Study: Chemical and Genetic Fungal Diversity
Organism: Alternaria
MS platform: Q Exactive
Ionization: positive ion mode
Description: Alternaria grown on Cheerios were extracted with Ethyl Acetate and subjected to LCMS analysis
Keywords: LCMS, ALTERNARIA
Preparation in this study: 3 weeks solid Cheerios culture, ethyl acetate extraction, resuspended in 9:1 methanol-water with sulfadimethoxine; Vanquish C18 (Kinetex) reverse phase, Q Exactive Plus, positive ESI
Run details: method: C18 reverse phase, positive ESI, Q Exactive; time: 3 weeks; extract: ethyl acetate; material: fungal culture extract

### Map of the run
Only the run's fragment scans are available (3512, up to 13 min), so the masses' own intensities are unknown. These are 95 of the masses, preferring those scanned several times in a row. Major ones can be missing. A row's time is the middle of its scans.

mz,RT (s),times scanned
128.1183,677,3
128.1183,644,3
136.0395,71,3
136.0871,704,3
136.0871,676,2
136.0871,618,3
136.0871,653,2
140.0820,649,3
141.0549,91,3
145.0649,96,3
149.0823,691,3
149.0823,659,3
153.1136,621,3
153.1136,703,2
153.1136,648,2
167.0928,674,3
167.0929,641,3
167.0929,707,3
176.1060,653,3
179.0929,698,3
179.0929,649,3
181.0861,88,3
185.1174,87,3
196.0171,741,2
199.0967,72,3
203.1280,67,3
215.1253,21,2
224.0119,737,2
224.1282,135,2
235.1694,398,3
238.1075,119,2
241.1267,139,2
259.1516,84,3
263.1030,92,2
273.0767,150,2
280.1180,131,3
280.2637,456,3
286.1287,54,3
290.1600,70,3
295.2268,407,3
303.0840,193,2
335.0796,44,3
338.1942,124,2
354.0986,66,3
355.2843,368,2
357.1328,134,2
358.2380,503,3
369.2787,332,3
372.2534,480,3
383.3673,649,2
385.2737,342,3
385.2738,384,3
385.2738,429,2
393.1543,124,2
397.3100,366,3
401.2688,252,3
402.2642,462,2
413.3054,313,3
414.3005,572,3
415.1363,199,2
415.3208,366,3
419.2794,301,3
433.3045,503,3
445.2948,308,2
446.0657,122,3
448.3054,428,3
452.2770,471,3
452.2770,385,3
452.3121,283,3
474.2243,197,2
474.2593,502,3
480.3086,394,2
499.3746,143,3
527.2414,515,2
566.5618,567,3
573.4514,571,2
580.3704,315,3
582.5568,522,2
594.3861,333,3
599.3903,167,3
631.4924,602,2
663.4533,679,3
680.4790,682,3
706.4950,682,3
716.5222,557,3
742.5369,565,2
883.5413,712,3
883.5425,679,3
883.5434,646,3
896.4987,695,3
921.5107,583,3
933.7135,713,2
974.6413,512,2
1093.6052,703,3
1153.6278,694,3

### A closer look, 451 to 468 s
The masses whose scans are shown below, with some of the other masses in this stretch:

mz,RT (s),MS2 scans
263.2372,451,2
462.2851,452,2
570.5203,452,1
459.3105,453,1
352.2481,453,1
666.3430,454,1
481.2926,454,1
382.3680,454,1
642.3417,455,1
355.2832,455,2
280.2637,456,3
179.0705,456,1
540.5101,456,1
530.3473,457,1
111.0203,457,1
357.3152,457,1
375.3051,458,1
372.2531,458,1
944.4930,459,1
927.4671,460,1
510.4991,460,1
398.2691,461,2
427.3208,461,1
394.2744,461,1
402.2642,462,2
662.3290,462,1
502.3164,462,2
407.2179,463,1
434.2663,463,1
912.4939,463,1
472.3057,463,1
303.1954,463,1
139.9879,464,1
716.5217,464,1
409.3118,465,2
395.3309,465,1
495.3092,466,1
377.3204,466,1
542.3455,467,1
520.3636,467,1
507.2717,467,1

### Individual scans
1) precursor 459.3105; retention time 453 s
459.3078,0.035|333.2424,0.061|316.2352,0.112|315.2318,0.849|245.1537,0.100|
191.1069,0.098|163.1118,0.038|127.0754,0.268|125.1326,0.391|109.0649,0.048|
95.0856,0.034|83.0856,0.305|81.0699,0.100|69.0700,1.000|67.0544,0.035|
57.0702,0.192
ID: Composition C28H43O5+; not identified further. Likely class: Prenol lipids.

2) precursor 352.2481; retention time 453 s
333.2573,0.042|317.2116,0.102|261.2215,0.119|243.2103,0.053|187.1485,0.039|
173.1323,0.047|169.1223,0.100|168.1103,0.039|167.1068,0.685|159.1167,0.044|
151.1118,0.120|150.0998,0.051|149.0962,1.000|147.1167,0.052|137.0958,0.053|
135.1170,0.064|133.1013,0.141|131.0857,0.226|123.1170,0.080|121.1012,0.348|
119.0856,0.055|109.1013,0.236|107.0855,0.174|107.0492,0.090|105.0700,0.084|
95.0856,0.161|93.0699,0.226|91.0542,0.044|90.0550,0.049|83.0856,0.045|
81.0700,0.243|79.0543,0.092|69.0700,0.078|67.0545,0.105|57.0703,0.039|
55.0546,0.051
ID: Likely formula C20H30O4 ([M+NH4]+, ion C20H34NO4+).

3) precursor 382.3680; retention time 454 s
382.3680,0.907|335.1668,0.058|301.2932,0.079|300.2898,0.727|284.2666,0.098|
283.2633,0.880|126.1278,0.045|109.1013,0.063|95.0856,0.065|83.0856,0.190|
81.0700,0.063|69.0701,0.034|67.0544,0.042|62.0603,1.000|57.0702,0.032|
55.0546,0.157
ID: [M+H]+ of NAE 22:1, C24H47NO2 (rule-based lipid annotation). Double-bond position and branching are not determined.

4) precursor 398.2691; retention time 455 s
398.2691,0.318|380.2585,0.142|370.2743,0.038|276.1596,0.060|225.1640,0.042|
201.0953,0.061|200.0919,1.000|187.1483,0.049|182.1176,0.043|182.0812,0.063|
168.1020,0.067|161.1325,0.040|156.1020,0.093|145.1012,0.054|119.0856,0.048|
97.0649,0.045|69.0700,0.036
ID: Precursor loses H2O to 380.2585. Best ion formula, uncertain: C25H36NO3+. Some main peaks are unassigned, so the spectrum may be mixed.

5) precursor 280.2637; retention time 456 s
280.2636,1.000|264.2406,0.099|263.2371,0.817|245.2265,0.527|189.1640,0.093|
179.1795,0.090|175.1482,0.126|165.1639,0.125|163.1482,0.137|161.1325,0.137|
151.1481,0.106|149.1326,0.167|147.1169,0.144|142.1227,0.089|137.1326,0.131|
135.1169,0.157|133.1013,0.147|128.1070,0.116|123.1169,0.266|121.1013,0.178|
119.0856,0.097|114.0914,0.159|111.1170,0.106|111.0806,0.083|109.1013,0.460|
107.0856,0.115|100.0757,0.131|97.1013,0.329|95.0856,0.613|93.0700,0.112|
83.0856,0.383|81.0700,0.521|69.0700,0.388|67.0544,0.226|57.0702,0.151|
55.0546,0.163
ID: Precursor loses NH3 to 263.2371, H2O + NH3 to 245.2265. Tentatively the lipid FA 18:2 amide (C18H33NO, [M+H]+).

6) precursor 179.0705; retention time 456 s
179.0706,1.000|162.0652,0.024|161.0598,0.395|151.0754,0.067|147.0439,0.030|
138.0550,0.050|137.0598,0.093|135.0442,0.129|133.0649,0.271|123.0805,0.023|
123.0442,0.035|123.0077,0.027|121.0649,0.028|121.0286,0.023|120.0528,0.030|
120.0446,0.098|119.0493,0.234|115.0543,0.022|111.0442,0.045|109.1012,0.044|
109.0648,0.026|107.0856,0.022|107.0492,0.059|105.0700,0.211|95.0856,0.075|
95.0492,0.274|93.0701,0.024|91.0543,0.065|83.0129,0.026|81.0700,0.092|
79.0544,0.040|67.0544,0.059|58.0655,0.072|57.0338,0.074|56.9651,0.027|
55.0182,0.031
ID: Precursor loses H2O to 161.0598, CH2O2 to 133.0649, C2H4O2 to 119.0493, C2H2O3 to 105.0700. Likely formula C10H10O3 ([M+H]+, ion C10H11O3+).

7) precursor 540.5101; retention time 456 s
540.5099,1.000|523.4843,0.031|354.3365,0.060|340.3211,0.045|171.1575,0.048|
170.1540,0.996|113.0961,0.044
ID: Best ion formula, uncertain: C32H66N3O3+.

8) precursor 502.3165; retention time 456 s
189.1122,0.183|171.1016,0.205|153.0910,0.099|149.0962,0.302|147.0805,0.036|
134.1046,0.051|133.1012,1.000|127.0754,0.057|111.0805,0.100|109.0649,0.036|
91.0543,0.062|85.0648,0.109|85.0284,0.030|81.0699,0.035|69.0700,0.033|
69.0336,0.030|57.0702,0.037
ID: [M+NH4]+ of C29H40O6; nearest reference CCCc1ccc(C2OC(C(O)CO)C3OC(c4ccc(CCC)cc4)OC(CCC)C3O2)cc1, or a close isomer. (Benzenoids / Benzene and substituted derivatives)

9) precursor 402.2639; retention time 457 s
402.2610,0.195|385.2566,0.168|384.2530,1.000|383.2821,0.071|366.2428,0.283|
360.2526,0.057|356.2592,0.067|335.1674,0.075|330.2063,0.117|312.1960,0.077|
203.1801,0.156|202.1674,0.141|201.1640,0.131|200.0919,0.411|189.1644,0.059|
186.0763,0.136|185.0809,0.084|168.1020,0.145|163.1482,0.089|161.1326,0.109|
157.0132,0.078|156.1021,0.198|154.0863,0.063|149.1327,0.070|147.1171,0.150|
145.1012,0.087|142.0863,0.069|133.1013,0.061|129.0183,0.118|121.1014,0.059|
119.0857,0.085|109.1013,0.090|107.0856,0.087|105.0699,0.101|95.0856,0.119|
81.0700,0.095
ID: Likely formula C24H35NO4 ([M+H]+, ion C24H36NO4+).

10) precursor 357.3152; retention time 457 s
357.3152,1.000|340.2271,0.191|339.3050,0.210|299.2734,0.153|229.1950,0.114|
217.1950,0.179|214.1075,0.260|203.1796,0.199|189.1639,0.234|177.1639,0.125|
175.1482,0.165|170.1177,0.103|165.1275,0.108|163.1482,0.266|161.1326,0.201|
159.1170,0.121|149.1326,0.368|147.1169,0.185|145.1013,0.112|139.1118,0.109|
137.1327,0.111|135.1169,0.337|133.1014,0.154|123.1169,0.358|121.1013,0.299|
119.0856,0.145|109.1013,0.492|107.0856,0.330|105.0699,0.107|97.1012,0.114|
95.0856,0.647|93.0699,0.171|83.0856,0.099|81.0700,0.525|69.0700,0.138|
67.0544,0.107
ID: Composition C25H41O+; not identified further.

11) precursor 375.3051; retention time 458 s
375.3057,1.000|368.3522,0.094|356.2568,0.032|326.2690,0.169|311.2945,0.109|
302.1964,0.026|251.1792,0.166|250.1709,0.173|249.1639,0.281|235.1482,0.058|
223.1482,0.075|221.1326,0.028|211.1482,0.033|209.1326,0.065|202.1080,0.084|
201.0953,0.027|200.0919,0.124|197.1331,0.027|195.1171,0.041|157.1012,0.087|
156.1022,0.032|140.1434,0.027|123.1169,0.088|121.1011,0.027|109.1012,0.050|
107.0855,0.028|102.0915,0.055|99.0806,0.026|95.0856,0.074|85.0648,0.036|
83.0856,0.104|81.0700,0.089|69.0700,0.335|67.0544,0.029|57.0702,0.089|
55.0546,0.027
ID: Composition C28H39+; not identified further.

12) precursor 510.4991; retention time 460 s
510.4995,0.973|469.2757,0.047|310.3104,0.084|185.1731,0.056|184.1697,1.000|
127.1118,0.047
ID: Likely formula C31H63N3O2 ([M+H]+, ion C31H64N3O2+). Likely class: Fatty Acyls.
Structure candidates for C31H63N3O2 [M+H]+, most likely first:
  CCCCCCCCCCCCCCCC(=O)NCCCCNCCCNC(=O)CCCCCCC (in silico) (20%)
  not listed (80%)

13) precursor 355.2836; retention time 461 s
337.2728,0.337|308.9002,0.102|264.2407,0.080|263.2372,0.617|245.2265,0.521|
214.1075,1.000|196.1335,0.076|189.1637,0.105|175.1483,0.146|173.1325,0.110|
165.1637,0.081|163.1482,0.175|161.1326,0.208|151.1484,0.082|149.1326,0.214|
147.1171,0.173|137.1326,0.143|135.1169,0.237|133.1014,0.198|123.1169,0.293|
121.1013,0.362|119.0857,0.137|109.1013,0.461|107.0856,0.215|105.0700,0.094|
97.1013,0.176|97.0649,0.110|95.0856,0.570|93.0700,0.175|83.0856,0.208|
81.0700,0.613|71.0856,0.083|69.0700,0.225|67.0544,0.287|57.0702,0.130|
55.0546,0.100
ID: Precursor loses H2O to 337.2728. Composition C21H39O4+; not identified further.

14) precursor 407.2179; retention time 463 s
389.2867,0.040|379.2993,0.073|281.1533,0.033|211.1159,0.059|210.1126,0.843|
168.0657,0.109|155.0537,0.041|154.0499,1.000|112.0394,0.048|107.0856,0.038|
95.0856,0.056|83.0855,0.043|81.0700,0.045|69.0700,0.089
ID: Best ion formula, uncertain: C24H32NaO4+. Another ion of the same compound would help confirm this. Some main peaks are unassigned, so the spectrum may be mixed.

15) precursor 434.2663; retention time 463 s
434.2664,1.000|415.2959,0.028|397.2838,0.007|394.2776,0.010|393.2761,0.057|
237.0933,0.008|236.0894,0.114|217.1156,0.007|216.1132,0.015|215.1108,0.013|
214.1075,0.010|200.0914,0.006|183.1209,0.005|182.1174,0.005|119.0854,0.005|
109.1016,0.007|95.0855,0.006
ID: Composition C26H37NNaO3+; not identified further. Another ion of the same compound would help confirm this.

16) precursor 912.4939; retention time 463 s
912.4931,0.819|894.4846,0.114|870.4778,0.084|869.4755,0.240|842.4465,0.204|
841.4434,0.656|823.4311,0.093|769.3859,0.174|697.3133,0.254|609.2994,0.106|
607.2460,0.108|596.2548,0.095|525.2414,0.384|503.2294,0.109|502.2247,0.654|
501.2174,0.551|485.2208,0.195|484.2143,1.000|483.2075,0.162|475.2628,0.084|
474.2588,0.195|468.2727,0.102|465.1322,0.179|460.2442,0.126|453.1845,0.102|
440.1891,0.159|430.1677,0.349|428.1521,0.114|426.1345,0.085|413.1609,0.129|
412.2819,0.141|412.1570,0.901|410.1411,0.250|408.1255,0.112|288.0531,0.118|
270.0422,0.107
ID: Precursor loses H2O to 894.4846.

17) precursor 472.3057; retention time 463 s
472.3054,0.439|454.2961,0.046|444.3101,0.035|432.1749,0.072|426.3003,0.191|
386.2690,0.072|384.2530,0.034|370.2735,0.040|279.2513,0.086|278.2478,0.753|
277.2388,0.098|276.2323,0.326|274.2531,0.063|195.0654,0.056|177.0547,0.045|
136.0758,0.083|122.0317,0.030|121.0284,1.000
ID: Composition C28H42NO5+; not identified further.

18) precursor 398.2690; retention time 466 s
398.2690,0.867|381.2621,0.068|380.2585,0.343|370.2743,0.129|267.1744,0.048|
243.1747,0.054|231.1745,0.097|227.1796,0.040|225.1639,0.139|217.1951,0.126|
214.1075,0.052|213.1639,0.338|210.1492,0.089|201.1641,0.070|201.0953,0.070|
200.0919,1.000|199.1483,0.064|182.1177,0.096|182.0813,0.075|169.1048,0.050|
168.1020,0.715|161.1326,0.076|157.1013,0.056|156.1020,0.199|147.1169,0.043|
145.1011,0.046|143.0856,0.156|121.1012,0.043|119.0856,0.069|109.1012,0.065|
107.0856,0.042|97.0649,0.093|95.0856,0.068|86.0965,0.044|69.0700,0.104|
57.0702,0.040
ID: Precursor loses H2O to 380.2585, CO to 370.2743. Best ion formula, uncertain: C25H36NO3+.
Structure candidates, most likely first:
  CC1CC(C)C2C(C=CC(C3(C)OC3C)C2C(=O)C2=C(O)C(C(C)C)N(C)C2=O)C1 as [M+H-H2O]+ (14%)
  CC=C(C)C1C(C)=CC2C=CCC(C)C2C1C(O)=C1C(=O)C(C(C)C)N(C)C1=O as [M+H]+ (in silico) (4%)
  not listed (82%)

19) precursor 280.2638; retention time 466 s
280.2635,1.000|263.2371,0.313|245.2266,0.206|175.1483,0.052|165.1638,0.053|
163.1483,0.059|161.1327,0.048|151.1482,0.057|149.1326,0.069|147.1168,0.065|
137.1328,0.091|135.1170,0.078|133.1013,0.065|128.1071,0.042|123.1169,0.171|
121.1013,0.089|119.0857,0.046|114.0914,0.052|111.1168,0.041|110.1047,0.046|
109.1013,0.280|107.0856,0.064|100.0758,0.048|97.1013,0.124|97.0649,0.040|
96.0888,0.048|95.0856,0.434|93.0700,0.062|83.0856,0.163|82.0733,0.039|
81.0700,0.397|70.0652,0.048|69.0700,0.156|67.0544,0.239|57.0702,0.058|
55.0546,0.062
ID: Precursor loses NH3 to 263.2371, H2O + NH3 to 245.2266. Tentatively the lipid FA 18:2 amide (C18H33NO, [M+H]+).

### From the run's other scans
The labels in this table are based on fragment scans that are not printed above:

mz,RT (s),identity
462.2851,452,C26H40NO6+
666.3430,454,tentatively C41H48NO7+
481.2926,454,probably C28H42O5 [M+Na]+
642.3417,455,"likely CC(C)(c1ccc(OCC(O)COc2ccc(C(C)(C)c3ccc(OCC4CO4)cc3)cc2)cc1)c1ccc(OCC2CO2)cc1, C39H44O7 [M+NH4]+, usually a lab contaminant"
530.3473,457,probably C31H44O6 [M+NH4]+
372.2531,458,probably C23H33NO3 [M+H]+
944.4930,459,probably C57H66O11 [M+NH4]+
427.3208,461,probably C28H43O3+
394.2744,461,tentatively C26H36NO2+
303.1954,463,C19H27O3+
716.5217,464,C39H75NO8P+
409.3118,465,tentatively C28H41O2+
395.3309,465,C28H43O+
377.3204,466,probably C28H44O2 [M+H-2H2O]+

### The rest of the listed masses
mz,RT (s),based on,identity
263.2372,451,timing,probably [M+H-NH3]+ of the molecule that gives 280.2637 (tentatively FA 18:2 amide)
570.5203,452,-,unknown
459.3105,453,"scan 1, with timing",probably [M+H]+ of the molecule that gives 481.2926 (C28H42O5)
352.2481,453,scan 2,probably C20H30O4 [M+NH4]+
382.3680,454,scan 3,"NAE 22:1, C24H47NO2 [M+H]+"
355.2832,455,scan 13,C21H39O4+
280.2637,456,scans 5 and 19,"tentatively FA 18:2 amide, C18H33NO [M+H]+"
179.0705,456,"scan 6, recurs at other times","probably C10H10O3 [M+H]+ (perhaps background, or a peak's tail)"
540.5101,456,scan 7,tentatively C32H66N3O3+
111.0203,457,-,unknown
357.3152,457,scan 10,C25H41O+
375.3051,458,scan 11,C28H39+
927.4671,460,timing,probably [M+H]+ of the molecule that gives 944.4930 (C57H66O11)
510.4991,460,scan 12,probably C31H63N3O2 [M+H]+
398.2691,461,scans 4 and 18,tentatively C25H36NO3+ (the spectrum may be mixed)
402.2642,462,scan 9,probably C24H35NO4 [M+H]+
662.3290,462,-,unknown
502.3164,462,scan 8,"tentatively CCCc1ccc(C2OC(C(O)CO)C3OC(c4ccc(CCC)cc4)OC(CCC)C3O2)cc1 or an isomer, C29H40O6 [M+NH4]+"
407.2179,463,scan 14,tentatively C24H32NaO4+ (the spectrum may be mixed)
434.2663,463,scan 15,probably C26H37NNaO3+
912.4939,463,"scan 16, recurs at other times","unknown (perhaps background, or a peak's tail)"
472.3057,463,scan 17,C28H42NO5+
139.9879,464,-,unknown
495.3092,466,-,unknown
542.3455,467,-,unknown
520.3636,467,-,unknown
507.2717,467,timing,probably [M+Na]+ of the molecule that gives 502.3164 (C29H40O6)

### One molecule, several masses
- At 454 s, 2 masses probably come from one molecule, C28H42O5: 481.2926 [M+Na]+ and 459.3105 [M+H]+.
- At 456 s, 2 masses probably come from one molecule, tentatively FA 18:2 amide (C18H33NO): 280.2637 [M+H]+ and 263.2372 [M+H-NH3]+.
- At 459 s, 2 masses probably come from one molecule, C57H66O11: 944.4930 [M+NH4]+ and 927.4671 [M+H]+.
- At 462 s, 2 masses probably come from one molecule, tentatively CCCc1ccc(C2OC(C(O)CO)C3OC(c4ccc(CCC)cc4)OC(CCC)C3O2)cc1 or an isomer (C29H40O6): 502.3164 [M+NH4]+ and 507.2717 [M+Na]+.